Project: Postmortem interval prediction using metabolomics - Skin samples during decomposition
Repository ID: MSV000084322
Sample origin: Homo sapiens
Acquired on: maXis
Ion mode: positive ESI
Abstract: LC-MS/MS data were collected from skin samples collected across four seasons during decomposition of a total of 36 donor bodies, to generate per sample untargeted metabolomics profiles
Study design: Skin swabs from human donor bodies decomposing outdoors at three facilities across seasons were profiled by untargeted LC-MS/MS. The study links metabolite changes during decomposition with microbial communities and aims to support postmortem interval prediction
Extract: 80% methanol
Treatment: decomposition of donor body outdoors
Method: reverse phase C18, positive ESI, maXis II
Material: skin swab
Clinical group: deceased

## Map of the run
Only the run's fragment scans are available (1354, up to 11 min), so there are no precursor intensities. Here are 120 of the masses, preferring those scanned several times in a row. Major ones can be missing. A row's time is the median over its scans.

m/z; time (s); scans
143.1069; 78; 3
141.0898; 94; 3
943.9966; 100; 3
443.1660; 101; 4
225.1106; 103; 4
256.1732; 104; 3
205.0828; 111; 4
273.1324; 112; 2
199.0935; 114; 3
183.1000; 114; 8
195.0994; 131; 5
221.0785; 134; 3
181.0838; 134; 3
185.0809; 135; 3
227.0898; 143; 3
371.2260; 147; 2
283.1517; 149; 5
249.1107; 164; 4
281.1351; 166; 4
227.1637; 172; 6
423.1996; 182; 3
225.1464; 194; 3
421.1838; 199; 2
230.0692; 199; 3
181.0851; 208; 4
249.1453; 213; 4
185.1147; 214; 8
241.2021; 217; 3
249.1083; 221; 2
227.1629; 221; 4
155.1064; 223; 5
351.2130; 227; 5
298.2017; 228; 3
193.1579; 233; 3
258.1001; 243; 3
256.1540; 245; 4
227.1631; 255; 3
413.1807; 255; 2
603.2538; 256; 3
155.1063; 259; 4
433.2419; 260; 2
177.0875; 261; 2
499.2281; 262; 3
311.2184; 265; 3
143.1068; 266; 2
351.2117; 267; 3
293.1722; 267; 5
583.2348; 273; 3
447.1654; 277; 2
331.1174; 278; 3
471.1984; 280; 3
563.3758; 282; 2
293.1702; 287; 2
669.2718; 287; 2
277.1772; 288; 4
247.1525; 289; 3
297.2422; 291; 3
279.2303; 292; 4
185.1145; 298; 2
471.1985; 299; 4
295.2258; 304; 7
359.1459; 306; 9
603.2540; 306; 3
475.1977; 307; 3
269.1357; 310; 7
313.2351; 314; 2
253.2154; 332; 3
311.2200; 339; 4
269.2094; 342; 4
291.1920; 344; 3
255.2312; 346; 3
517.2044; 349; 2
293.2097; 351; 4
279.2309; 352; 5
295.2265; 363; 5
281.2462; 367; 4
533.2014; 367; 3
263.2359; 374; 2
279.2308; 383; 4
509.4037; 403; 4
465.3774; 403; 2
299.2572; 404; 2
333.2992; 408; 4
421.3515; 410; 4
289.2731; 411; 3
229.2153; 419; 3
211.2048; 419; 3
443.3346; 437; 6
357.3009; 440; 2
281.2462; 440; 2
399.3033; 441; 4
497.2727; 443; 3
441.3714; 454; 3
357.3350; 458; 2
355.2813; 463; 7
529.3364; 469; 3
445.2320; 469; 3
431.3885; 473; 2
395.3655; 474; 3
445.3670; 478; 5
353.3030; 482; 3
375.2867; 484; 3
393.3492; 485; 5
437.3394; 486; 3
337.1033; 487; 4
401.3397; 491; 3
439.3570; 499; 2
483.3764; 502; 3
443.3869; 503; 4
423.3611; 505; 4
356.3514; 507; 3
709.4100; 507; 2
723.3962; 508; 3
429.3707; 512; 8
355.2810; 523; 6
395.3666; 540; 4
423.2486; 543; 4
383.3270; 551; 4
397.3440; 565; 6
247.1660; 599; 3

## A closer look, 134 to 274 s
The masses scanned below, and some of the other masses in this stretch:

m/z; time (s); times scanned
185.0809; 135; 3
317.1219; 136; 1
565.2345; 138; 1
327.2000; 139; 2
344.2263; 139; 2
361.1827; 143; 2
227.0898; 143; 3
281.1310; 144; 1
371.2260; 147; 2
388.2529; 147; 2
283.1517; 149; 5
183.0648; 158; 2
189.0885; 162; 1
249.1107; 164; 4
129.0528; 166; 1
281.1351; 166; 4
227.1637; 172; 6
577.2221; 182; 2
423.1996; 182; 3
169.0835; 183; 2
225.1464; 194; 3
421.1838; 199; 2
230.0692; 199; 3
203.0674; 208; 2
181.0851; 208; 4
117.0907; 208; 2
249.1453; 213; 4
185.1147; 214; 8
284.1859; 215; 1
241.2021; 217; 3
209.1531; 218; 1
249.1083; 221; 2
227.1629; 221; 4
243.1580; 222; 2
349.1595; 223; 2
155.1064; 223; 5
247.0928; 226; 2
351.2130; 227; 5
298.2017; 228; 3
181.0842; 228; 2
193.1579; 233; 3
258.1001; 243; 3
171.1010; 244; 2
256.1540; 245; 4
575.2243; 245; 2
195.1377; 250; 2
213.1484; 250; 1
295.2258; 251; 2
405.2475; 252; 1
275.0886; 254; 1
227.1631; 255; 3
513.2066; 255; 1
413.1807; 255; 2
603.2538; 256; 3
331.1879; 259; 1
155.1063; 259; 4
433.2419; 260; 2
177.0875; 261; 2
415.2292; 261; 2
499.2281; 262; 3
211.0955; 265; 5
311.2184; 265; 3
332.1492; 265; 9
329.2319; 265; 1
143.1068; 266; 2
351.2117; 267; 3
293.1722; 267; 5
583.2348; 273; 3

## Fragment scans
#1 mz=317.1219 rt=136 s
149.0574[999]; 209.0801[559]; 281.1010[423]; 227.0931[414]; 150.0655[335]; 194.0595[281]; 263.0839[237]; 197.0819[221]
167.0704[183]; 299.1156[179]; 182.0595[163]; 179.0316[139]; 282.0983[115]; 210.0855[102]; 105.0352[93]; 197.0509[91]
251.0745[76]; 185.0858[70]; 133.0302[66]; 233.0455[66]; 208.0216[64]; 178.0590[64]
Likely formula C14H20O8 ([M+H]+, ion C14H21O8+). Confidence 0.85.
Peaks: 105.0352 C7H5O+; 133.0302 C8H5O2+; 167.0704 C9H11O3+; 197.0819 C10H13O4+; 209.0801 C11H13O4+; 227.0931 C11H15O5+ (loss of C3H6O3); 233.0455 C12H9O5+; 251.0745 C9H15O8+ (loss of C5H6); 281.1010 C14H17O6+ (loss of 2 H2O); 299.1156 C14H19O7+ (loss of H2O)

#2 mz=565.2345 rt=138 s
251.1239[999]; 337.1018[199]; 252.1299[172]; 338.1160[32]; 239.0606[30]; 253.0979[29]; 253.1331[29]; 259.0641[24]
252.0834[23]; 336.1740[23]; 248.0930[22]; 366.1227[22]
Best ion formula, uncertain: C30H38NaO9+. Confidence 0.57.
Peaks: 251.1239 C12H20NaO4+; 337.1018 C18H18NaO5+

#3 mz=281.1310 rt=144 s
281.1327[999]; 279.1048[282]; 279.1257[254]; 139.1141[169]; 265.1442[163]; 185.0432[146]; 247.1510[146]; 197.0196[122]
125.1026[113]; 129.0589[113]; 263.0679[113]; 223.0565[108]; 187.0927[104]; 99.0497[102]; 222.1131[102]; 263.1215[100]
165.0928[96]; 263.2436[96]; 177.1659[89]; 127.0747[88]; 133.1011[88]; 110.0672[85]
Losses from the precursor: H2O to 263.1215.

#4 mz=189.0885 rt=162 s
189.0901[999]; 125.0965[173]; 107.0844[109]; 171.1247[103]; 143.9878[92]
Best ion formula, uncertain: C10H14NaO2+. Confidence 0.51.
Peaks: 125.0965 C8H13O+ (loss of C2HNaO); 189.0901 precursor

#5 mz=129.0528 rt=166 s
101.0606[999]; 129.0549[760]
Best ion formula, uncertain: C6H9O3+. A better scan would help confirm this. Confidence 0.88.
Peaks: 101.0606 C5H9O2+ (loss of CO); 129.0549 precursor
Ranked candidates for C6H8O3 [M+H]+: Furaneol, CC1=C(O)C(=O)C(C)O1, p=0.12; 5-hydroxy-3,4-dimethyl-3H-furan-2-one, CC1=C(O)OC(=O)C1C, p=0.05; 3-ethenyl-1,4-dioxan-2-one, C=CC1OCCOC1=O, p=0.04; 3-oxopent-1-enyl formate, CCC(=O)C=COC=O, p=0.03; none of these, p=0.76

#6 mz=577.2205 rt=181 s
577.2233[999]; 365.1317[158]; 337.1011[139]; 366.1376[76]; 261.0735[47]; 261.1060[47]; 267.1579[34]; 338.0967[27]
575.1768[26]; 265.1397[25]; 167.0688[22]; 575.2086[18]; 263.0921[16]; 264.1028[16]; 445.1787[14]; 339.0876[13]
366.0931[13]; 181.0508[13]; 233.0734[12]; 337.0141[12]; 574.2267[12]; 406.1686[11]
Best ion formula, uncertain: C27H38NaO12+. This ion alone may not settle the call.

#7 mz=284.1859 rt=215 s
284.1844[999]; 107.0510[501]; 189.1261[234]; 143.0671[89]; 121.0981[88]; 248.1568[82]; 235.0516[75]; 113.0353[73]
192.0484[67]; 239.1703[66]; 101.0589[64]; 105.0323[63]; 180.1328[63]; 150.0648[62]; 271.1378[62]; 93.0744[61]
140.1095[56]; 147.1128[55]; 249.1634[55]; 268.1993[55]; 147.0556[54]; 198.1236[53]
Best ion formula, uncertain: C15H26NO4+. A better scan would help confirm this.

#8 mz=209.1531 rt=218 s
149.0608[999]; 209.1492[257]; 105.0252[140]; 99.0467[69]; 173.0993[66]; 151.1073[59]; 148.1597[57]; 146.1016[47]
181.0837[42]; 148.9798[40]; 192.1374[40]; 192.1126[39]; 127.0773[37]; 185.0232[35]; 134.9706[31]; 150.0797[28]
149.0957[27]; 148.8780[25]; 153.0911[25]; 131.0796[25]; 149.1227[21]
Best ion formula, uncertain: C13H21O2+. A better scan would help confirm this. Much of the strong signal is not assigned to this ion.

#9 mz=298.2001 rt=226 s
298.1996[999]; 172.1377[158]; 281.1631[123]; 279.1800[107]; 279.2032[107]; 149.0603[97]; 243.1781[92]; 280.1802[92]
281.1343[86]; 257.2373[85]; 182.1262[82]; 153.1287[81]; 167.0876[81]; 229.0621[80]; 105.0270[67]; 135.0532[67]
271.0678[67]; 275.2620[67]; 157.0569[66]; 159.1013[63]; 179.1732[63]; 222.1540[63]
Best ion formula, uncertain: C16H28NO4+. A better scan would help confirm this.

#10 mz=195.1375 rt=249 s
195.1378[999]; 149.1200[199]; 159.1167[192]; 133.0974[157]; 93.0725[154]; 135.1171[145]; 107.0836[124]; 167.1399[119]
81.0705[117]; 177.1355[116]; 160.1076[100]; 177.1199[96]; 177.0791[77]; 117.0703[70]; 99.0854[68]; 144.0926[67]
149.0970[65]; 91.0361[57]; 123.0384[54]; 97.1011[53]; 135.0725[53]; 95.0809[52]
Likely formula C12H18O2 ([M+H]+, ion C12H19O2+).

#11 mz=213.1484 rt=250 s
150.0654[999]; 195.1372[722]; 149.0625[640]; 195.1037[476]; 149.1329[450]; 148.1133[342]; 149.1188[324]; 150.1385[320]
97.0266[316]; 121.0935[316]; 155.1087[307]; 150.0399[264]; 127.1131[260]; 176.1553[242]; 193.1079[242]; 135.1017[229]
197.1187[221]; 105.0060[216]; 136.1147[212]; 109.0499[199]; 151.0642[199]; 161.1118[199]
Best ion formula, uncertain: C12H21O3+. Much of the strong signal is not assigned to this ion.

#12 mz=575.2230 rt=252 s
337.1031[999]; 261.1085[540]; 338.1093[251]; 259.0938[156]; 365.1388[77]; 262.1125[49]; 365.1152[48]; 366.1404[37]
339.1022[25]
Best ion formula, uncertain: C31H36NaO9+. Confidence 0.60.
Peaks: 261.1085 C13H18NaO4+; 337.1031 C18H18NaO5+; 365.1152 C23H18NaO3+

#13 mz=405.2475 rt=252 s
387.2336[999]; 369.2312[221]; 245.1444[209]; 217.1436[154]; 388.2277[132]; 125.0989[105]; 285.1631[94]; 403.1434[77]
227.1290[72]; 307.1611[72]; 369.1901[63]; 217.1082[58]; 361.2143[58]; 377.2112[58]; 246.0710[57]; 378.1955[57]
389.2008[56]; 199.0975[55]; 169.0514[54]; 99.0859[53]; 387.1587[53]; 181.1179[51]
Best ion formula, uncertain: C20H37O8+.
Peaks: 169.0514 C8H9O4+; 199.0975 C10H15O4+; 217.1082 C10H17O5+; 217.1436 C11H21O4+; 227.1290 C12H19O4+; 369.2312 C20H33O6+ (loss of 2 H2O); 387.2336 C20H35O7+ (loss of H2O)

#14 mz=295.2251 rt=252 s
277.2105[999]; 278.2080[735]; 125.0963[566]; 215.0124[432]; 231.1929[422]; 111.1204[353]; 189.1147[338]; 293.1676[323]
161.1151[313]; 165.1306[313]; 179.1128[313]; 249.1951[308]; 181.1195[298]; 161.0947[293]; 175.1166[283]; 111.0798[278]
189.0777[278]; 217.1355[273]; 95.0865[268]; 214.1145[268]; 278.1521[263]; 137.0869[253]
Best ion formula, uncertain: C18H31O3+. Much of the strong signal is not assigned to this ion.

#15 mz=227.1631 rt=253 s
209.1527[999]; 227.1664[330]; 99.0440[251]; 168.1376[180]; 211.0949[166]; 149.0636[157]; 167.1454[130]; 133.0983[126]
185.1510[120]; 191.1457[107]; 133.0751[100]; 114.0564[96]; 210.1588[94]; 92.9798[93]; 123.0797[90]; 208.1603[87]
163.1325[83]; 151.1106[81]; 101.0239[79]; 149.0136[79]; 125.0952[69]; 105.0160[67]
Likely formula C13H22O3 ([M+H]+, ion C13H23O3+). Confidence 0.73.
Peaks: 99.0440 C5H7O2+; 101.0239 C4H5O3+; 123.0797 C8H11O+; 125.0952 C8H13O+; 151.1106 C10H15O+ (loss of C3H8O2); 163.1325 C8H19O3+ (loss of C5H4); 209.1527 C13H21O2+ (loss of H2O); 227.1664 precursor

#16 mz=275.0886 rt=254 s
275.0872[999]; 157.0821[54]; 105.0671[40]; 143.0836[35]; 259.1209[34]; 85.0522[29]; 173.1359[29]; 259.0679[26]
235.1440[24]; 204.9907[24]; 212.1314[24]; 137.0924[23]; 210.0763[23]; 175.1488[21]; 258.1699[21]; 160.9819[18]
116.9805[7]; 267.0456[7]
Ion formula C13H16NaO5+; adduct and structure open. This ion alone may not settle the call.

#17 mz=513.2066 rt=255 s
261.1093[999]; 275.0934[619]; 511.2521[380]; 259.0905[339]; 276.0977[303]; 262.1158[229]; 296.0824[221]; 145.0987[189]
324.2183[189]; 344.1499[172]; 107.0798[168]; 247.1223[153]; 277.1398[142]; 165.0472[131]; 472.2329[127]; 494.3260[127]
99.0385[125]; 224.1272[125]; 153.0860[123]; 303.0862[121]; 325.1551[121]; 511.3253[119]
Likely formula C26H34O9 ([M+Na]+, ion C26H34NaO9+). A better scan would help confirm this. Confidence 0.81.
Peaks: 261.1093 C13H18NaO4+; 275.0934 C15H15O5+; 277.1398 C14H22NaO4+

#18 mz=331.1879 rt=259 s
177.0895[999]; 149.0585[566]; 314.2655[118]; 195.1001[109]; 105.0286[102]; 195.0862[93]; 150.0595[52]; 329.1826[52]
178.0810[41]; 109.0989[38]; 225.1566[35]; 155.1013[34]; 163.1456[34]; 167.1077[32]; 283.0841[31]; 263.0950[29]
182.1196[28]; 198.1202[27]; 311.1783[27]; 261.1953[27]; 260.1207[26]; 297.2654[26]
Best ion formula, uncertain: C20H27O4+. A better scan would help confirm this. Confidence 0.75.
Peaks: 149.0585 C9H9O2+; 177.0895 C11H13O2+; 195.1001 C11H15O3+

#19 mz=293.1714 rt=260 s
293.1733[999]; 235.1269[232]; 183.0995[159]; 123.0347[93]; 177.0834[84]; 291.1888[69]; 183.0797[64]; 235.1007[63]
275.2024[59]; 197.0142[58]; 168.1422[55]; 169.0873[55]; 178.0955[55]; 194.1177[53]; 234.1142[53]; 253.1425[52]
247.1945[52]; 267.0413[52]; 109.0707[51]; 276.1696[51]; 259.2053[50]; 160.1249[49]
Best ion formula, uncertain: C17H25O4+. A better scan would help confirm this.

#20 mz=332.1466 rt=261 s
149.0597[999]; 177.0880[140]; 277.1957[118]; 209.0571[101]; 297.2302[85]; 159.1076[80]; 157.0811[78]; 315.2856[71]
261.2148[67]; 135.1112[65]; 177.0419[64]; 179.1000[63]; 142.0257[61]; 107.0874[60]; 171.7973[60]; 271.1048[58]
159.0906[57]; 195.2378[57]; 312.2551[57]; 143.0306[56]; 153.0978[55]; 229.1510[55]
Ion formula C18H22NO5+; adduct and structure open. A better scan would help confirm this. Confidence 0.96.
Peaks: 149.0597 C9H9O2+

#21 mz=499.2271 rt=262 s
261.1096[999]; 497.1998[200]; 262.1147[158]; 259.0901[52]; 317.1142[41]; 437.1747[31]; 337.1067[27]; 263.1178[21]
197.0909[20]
Best ion formula, uncertain: C26H36NaO8+. A better scan would help confirm this. Confidence 0.86.

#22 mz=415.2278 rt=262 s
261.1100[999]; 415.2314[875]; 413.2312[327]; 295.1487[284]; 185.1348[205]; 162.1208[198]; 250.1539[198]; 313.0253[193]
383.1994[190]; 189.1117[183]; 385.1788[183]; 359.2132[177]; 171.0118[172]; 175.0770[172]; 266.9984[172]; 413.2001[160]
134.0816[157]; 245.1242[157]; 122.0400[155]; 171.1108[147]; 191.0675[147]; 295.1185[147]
Best ion formula, uncertain: C21H35O8+. This ion alone may not settle the call. Much of the strong signal is not assigned to this ion.

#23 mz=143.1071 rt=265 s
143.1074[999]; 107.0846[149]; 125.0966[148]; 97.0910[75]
Likely formula C8H14O2 ([M+H]+, ion C8H15O2+). Confidence 0.77.
Peaks: 107.0846 C8H11+ (loss of 2 H2O); 125.0966 C8H13O+ (loss of H2O); 143.1074 precursor
Ranked candidates for C8H14O2 [M+H]+: CCCC1CCCC(=O)O1, p=0.07; gamma-Octanolactone, CCCCC1CCC(=O)O1, p=0.07; 4,7-dimethyloxepan-2-one, CC1CCC(C)OC(=O)C1, p=0.03; octane-2,7-dione, CC(=O)CCCCC(C)=O, p=0.03; none of these, p=0.80

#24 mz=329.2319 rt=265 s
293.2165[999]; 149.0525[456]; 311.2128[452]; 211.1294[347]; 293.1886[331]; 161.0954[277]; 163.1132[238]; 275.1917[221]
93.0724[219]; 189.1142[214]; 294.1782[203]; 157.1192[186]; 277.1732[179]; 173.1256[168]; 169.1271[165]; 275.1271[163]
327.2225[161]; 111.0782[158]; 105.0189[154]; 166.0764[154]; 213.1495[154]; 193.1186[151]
Best ion formula, uncertain: C18H33O5+. A better scan would help confirm this. Much of the strong signal is not assigned to this ion.

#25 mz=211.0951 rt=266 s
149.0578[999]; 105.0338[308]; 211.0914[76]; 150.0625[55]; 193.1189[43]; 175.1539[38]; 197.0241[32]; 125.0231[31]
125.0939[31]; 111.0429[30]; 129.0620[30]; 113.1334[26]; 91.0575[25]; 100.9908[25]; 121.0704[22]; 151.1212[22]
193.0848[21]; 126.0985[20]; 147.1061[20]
Ion formula C11H15O4+; adduct and structure open. A better scan would help confirm this. Much of the strong signal is not assigned to this ion.

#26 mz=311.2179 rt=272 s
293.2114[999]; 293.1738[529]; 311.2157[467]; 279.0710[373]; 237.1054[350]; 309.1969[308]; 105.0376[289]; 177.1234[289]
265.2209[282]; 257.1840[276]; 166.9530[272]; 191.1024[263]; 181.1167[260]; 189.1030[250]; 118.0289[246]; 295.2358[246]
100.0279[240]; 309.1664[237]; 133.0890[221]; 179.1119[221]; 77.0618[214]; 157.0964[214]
Best ion formula, uncertain: C18H31O4+. A better scan would help confirm this. Much of the strong signal is not assigned to this ion.

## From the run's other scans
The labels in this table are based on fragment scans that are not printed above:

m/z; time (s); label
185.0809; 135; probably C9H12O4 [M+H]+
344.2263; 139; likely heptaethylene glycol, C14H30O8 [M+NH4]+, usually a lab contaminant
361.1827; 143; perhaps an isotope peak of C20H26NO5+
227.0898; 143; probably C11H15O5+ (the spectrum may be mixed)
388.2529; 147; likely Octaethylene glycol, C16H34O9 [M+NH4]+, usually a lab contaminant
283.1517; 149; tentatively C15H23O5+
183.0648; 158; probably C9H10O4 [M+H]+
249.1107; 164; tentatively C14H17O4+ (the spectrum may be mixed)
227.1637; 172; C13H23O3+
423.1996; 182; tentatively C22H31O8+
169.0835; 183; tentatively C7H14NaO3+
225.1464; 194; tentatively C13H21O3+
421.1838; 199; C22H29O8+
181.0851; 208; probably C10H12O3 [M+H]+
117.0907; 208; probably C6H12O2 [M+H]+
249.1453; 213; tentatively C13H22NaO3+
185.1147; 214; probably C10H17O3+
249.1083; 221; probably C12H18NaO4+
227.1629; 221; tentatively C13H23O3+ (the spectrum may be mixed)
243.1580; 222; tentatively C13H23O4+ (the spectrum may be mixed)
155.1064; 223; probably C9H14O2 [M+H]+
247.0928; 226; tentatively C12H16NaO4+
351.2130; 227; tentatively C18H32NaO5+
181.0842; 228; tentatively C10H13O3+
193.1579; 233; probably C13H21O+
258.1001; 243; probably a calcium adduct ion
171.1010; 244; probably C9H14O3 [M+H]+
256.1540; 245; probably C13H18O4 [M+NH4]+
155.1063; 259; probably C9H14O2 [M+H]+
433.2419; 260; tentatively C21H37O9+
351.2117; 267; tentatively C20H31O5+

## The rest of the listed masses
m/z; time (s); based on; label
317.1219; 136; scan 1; probably C14H20O8 [M+H]+
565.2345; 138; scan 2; tentatively C30H38NaO9+
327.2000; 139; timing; probably [M+H]+ of the molecule that gives 344.2263 (likely heptaethylene glycol), usually a lab contaminant
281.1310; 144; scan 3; no label
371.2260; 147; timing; probably [M+H]+ of the molecule that gives 388.2529 (likely Octaethylene glycol), usually a lab contaminant
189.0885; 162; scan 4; tentatively C10H14NaO2+
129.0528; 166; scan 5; tentatively C6H9O3+
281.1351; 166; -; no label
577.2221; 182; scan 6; tentatively C27H38NaO12+
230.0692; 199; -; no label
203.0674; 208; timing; probably [M+Na]+ of the molecule that gives 181.0851 (C10H12O3)
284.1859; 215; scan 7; tentatively C15H26NO4+
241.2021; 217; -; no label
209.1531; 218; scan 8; tentatively C13H21O2+ (the spectrum may be mixed)
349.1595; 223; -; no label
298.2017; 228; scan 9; tentatively C16H28NO4+
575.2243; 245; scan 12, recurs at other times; tentatively C31H36NaO9+ (perhaps background, or a peak's tail)
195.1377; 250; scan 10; probably C12H18O2 [M+H]+
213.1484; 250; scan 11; tentatively C12H21O3+ (the spectrum may be mixed)
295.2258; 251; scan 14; tentatively C18H31O3+ (the spectrum may be mixed)
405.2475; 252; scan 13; tentatively C20H37O8+
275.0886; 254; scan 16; probably C13H16NaO5+
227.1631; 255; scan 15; probably C13H22O3 [M+H]+
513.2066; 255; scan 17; probably C26H34O9 [M+Na]+
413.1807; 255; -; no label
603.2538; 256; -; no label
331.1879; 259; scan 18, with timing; tentatively C20H27O4+, though it may just be [2M+Na]+ of the molecule that gives 155.1063 (C9H14O2)
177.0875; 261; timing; probably [M+Na]+ of the molecule that gives 155.1063 (C9H14O2)
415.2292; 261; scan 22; tentatively C21H35O8+ (the spectrum may be mixed)
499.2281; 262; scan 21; tentatively C26H36NaO8+
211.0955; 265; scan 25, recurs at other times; probably C11H15O4+ (the spectrum may be mixed) (perhaps background, or a peak's tail)
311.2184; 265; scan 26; tentatively C18H31O4+ (the spectrum may be mixed)
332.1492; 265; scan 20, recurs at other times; probably C18H22NO5+ (perhaps background, or a peak's tail)
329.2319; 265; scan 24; tentatively C18H33O5+ (the spectrum may be mixed)
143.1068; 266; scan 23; probably C8H14O2 [M+H]+
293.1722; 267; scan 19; tentatively C17H25O4+
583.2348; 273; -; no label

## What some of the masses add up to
- At 139 s, 2 masses probably come from one molecule, likely heptaethylene glycol (C14H30O8), usually a lab contaminant: 344.2263 [M+NH4]+ and 327.2000 [M+H]+.
- At 147 s, 2 masses probably come from one molecule, likely Octaethylene glycol (C16H34O9), usually a lab contaminant: 388.2529 [M+NH4]+ and 371.2260 [M+H]+.
- At 208 s, 2 masses probably come from one molecule, C10H12O3: 181.0851 [M+H]+ and 203.0674 [M+Na]+.
- At 259 s, 2 masses probably come from one molecule, C9H14O2: 155.1063 [M+H]+ and 177.0875 [M+Na]+.